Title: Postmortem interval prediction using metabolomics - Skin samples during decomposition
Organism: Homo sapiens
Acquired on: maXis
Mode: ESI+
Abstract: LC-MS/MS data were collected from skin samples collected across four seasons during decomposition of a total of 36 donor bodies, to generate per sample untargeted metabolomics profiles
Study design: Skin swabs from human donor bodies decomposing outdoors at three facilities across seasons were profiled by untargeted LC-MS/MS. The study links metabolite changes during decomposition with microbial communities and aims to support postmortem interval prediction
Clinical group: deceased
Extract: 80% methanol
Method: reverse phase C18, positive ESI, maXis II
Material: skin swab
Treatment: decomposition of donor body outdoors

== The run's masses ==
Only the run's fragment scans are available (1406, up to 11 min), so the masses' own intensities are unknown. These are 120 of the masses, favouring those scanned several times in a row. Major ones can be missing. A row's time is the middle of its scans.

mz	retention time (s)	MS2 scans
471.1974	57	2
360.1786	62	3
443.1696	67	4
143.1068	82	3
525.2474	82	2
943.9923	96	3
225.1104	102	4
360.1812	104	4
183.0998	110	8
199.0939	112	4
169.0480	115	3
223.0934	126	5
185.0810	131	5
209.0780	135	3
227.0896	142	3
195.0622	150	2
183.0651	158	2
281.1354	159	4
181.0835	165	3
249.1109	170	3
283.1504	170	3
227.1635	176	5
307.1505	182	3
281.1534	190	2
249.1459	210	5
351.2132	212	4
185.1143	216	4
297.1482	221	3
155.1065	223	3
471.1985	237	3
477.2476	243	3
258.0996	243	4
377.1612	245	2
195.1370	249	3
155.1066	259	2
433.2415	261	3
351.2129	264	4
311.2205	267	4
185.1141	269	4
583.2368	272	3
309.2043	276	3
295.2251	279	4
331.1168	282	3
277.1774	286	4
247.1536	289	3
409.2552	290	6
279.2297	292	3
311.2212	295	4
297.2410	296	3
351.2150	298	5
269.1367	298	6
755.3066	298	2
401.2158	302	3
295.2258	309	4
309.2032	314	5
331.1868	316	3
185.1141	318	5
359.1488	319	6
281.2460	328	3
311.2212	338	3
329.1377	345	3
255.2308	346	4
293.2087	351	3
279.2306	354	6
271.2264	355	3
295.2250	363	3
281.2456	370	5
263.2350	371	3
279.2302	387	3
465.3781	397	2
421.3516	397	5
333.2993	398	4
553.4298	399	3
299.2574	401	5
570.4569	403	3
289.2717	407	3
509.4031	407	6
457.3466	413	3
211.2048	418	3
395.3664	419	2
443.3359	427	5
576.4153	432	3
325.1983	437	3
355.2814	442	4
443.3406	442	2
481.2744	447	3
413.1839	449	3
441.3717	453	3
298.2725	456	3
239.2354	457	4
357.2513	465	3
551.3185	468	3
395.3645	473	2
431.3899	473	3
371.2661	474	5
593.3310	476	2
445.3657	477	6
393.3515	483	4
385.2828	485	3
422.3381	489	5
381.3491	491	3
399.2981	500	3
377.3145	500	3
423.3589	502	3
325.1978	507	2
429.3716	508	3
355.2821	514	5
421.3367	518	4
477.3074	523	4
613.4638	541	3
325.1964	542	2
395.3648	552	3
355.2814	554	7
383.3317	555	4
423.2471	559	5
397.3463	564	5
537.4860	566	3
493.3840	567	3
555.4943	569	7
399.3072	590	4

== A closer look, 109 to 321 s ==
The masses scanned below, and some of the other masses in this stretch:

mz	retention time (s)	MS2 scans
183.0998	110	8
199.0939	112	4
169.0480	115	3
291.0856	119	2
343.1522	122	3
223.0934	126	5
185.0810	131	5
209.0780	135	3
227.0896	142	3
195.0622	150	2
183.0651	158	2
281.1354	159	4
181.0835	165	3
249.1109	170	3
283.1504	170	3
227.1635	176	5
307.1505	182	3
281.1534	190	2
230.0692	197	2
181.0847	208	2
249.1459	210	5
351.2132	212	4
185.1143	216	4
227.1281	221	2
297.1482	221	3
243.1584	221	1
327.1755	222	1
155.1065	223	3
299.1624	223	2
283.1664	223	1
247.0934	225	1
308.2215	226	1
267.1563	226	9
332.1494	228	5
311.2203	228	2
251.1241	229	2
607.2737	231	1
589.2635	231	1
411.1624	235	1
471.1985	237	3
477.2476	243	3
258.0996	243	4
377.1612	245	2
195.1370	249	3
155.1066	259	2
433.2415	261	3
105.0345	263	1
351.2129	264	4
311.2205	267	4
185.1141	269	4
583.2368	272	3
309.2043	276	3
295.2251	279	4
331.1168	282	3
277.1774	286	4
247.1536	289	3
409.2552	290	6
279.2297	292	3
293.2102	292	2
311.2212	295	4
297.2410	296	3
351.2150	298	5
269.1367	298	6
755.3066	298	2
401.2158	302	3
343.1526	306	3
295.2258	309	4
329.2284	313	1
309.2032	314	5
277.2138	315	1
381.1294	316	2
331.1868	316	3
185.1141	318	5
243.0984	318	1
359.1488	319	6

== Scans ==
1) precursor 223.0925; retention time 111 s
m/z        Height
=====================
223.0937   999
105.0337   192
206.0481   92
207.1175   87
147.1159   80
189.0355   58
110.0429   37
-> Tentative composition C10H16NaO4+. This ion alone may not settle the call.

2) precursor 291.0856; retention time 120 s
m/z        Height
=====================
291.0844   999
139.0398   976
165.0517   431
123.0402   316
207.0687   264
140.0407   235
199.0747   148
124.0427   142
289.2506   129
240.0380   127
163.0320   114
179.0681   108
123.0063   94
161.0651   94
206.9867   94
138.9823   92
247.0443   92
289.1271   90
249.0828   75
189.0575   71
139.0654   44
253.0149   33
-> Ion C15H15O6+, likely [M+H]+ of C15H14O6; structure open.

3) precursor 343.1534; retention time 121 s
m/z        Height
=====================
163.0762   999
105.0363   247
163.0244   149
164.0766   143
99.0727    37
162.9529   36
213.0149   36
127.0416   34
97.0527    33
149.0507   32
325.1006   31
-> [M+H]+ of C20H22O5; best candidate, uncertain: Di(propylene glycol) dibenzoate, CC(COCC(C)OC(=O)c1ccccc1)OC(=O)c1ccccc1. This scan alone may not settle the call.
Ranked candidates for C20H22O5 [M+H]+:
- Di(propylene glycol) dibenzoate, CC(COCC(C)OC(=O)c1ccccc1)OC(=O)c1ccccc1 (0.59)
- 2-(2-benzoyloxypropoxy)propyl benzoate, CC(COC(=O)c1ccccc1)OCC(C)OC(=O)c1ccccc1 (0.05)
- something else (0.36)

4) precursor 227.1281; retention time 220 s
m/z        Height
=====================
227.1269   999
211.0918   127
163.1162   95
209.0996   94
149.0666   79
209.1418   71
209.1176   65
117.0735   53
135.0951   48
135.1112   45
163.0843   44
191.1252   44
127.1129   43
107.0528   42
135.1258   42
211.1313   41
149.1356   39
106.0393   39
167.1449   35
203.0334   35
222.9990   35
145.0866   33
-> Losses from the precursor: H2O to 209.1176. Ion formula C12H19O4+; adduct and structure open. This scan alone may not settle the call.

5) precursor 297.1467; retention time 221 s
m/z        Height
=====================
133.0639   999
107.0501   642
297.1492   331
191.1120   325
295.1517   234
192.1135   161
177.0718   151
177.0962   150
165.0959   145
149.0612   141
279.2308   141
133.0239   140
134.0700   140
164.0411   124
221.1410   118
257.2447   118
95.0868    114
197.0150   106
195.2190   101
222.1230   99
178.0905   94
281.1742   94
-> Tentative composition C19H21O3+.

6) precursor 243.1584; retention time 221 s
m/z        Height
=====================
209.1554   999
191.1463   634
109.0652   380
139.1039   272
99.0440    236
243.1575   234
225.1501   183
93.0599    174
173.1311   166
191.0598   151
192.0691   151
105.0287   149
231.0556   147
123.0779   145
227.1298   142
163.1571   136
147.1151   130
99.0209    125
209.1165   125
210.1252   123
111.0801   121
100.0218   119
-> Losses from the precursor: H2O to 225.1501. Tentative composition C13H23O4+. This scan alone may not settle the call.

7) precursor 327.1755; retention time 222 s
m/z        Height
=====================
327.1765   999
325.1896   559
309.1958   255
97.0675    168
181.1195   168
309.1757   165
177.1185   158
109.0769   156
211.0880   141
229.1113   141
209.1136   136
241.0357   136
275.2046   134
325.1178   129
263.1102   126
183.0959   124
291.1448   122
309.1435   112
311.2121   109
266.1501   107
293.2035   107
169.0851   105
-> Losses from the precursor: C6H10O4 to 181.1195. Ion formula C15H28NaO6+; adduct and structure open. This ion alone may not settle the call. Much of the strong signal is not assigned to this ion.

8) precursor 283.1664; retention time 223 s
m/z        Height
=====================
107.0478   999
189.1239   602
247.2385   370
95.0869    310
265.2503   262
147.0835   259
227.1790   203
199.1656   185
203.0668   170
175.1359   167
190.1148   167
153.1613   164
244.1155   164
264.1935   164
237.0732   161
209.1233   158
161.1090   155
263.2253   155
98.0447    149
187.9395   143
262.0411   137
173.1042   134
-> Small ions: 95.0869 C7H11+.

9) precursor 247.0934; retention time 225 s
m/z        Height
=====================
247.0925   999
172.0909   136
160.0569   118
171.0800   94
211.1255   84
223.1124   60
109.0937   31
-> Tentative composition C12H16NaO4+. This ion alone may not settle the call.

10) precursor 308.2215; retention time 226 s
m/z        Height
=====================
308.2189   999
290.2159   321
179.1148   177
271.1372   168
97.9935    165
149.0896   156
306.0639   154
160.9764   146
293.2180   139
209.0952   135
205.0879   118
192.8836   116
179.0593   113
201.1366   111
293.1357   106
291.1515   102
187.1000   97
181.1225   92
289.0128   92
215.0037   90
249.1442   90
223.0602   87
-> Tentative composition C18H30NO3+. This scan alone may not settle the call.

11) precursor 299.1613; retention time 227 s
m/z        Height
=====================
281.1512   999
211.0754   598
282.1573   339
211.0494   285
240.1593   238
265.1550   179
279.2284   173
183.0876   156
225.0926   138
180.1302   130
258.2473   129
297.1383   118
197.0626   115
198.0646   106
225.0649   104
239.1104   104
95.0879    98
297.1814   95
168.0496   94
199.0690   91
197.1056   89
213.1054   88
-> Losses from the precursor: H2O to 281.1512. Tentative composition C19H23O3+. This scan alone may not settle the call. Much of the strong signal is not assigned to this ion.

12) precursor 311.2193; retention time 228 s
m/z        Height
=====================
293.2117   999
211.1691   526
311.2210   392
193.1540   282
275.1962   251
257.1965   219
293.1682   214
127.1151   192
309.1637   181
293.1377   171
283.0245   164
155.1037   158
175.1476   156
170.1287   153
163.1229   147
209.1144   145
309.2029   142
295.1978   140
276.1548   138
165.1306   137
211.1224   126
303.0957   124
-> Losses from the precursor: H2O to 293.2117. Tentative composition C18H31O4+. This scan alone may not settle the call. Much of the strong signal is not assigned to this ion.

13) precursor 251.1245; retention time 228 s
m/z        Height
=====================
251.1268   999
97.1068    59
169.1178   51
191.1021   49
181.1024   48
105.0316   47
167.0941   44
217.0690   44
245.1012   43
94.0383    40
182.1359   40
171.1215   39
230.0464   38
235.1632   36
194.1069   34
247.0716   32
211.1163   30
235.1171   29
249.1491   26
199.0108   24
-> Tentative composition C12H20NaO4+. This ion alone may not settle the call.

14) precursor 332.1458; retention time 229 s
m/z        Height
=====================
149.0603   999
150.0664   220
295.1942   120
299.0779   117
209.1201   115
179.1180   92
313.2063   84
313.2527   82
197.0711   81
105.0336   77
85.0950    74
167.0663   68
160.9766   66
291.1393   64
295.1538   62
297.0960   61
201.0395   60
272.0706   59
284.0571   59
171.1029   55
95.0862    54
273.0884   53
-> Ion C18H22NO5+, likely [M+H]+ of C18H21NO5; structure open. This scan alone may not settle the call.
Ranked candidates for C18H18O5 [M+NH4]+:
- Diethylene glycol dibenzoate, O=C(OCCOCCOC(=O)c1ccccc1)c1ccccc1 (0.13)
- something else (0.87)

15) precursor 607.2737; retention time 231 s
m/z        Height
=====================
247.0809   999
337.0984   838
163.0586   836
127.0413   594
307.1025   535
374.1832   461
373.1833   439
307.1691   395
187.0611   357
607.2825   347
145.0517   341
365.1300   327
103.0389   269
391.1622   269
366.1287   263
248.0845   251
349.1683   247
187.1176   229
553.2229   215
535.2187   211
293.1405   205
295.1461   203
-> Ion C31H43O12+, likely [M+H]+ of C31H42O12; structure open. This scan alone may not settle the call.

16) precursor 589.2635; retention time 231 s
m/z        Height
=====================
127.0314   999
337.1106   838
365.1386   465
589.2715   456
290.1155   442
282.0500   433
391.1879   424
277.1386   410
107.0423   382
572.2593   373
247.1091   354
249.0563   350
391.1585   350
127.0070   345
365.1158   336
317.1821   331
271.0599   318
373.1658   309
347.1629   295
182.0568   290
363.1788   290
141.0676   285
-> Tentative composition C31H41O11+. This ion alone may not settle the call.

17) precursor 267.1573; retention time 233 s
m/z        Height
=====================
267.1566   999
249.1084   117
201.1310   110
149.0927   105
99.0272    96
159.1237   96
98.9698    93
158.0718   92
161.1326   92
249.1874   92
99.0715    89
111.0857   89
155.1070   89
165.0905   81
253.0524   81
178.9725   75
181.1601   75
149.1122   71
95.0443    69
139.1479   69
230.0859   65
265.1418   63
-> Tentative composition C15H23O4+. This scan alone may not settle the call.

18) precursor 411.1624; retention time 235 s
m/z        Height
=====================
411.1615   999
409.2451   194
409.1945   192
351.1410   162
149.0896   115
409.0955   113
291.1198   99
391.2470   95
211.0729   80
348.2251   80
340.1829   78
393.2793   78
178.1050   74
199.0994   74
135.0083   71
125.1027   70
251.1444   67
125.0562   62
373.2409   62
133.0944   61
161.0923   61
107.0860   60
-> Losses from the precursor: C2H4O2 to 351.1410. Small ions: 107.0860 C8H11+.

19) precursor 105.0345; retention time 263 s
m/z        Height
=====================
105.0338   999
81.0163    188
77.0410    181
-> Losses from the precursor: CO to 77.0410. Tentative composition C7H5O+. May be an in-source fragment.

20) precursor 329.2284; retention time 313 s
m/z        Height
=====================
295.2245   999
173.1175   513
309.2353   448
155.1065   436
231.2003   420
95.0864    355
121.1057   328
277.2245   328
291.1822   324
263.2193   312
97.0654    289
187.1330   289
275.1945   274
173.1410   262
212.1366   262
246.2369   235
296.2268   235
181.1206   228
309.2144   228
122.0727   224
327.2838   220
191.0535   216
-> Tentative composition C18H33O5+. This scan alone may not settle the call. Much of the strong signal is not assigned to this ion.

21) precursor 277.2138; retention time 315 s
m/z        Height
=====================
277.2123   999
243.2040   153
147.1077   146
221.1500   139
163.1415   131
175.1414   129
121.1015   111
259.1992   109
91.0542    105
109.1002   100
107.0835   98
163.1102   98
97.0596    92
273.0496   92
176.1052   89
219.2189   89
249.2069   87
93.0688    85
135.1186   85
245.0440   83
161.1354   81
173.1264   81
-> Losses from the precursor: C4H8 to 221.1500.

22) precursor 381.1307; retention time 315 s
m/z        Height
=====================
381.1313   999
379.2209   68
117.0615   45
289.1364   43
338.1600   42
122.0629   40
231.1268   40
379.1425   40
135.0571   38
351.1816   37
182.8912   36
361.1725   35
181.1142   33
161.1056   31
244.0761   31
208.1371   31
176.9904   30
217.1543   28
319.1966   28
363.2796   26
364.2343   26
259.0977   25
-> Ion formula C20H22NaO6+; adduct and structure open. This ion alone may not settle the call.

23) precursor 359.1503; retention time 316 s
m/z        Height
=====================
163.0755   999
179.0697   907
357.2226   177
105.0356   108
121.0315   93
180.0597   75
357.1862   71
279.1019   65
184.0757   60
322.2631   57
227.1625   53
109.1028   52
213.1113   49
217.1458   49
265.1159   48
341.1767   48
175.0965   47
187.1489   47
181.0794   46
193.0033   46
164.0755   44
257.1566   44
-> Peaks explained: 179.0697 C10H11O3+, 163.0755 C10H11O2+. Ion C20H23O6+, likely [M+H]+ of C20H22O6; structure open.

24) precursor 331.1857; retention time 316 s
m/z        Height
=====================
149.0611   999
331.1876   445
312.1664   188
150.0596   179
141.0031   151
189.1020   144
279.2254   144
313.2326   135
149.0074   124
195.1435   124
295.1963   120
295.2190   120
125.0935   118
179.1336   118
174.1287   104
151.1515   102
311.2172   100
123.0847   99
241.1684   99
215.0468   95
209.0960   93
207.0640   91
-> Tentative composition C20H27O4+. This scan alone may not settle the call. Much of the strong signal is not assigned to this ion.

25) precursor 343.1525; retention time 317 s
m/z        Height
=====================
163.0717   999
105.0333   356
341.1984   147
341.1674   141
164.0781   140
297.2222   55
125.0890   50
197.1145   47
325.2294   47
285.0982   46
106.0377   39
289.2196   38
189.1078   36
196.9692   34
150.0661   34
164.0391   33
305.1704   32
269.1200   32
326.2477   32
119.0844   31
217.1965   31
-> Ion formula C20H23O5+; adduct and structure open. Much of the strong signal is not assigned to this ion.

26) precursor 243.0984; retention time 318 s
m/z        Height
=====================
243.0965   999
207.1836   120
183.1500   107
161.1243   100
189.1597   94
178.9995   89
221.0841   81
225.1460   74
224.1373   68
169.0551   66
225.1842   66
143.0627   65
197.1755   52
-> Ion formula C13H16NaO3+; adduct and structure open. This ion alone may not settle the call.

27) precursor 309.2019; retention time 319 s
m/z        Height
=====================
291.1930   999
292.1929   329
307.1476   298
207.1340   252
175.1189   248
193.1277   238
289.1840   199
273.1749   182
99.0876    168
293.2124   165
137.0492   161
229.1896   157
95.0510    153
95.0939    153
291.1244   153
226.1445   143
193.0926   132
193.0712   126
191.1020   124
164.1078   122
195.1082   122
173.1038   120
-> Losses from the precursor: H2O to 291.1930. Small ions: 95.0510 C6H7O+.

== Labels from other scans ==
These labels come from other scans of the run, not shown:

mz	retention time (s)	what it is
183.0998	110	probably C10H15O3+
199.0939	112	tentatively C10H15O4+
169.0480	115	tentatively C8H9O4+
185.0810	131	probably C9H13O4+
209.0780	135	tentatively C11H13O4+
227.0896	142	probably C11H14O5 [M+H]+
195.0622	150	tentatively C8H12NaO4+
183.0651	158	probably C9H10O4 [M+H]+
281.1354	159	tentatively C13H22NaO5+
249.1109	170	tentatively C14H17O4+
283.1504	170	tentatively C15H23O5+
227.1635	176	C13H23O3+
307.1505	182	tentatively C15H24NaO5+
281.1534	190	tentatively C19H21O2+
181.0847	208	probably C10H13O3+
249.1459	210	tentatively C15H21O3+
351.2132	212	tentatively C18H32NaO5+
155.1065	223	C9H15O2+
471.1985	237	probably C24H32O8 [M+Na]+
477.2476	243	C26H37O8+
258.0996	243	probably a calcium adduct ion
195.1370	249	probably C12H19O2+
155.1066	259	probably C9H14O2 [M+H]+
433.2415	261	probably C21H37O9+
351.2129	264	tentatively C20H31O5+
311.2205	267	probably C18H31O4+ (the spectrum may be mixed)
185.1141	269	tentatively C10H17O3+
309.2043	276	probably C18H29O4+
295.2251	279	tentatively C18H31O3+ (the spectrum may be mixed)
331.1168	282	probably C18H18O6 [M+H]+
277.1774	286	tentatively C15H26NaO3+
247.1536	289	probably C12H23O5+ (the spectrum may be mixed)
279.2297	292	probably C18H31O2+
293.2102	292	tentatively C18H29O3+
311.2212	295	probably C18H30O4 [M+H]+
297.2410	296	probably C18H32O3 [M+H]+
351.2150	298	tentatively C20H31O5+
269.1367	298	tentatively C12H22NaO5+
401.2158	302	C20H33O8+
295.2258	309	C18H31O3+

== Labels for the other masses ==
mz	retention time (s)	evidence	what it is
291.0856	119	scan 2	probably C15H14O6 [M+H]+
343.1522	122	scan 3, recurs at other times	tentatively Di(propylene glycol) dibenzoate, C20H22O5 [M+H]+, usually a lab contaminant (perhaps background, or a peak's tail)
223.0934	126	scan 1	tentatively C10H16NaO4+
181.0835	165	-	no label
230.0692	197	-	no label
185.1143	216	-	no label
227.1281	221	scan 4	probably C12H19O4+
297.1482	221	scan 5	tentatively C19H21O3+
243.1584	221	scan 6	tentatively C13H23O4+
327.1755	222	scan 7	probably C15H28NaO6+ (the spectrum may be mixed)
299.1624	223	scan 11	tentatively C19H23O3+ (the spectrum may be mixed)
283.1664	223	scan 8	no label
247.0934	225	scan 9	tentatively C12H16NaO4+
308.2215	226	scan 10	tentatively C18H30NO3+
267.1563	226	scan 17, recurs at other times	tentatively C15H23O4+ (perhaps background, or a peak's tail)
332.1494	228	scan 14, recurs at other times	probably C18H21NO5 [M+H]+ (perhaps background, or a peak's tail)
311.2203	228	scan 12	tentatively C18H31O4+ (the spectrum may be mixed)
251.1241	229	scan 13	tentatively C12H20NaO4+
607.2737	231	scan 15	probably C31H42O12 [M+H]+
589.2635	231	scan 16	tentatively C31H41O11+
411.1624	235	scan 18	no label
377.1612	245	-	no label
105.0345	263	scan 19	tentatively C7H5O+
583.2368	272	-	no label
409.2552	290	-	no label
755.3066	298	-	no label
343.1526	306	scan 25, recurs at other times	probably C20H23O5+ (the spectrum may be mixed) (perhaps background, or a peak's tail)
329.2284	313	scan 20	tentatively C18H33O5+ (the spectrum may be mixed)
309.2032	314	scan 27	no label
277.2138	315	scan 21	no label
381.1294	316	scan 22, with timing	probably [M+Na]+ of the molecule that gives 359.1488 (C20H22O6)
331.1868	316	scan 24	tentatively C20H27O4+ (the spectrum may be mixed)
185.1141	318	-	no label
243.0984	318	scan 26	probably C13H16NaO3+
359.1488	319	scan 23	probably C20H22O6 [M+H]+

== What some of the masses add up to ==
- At 319 s, 2 masses probably come from one molecule, C20H22O6: 359.1488 [M+H]+ and 381.1294 [M+Na]+.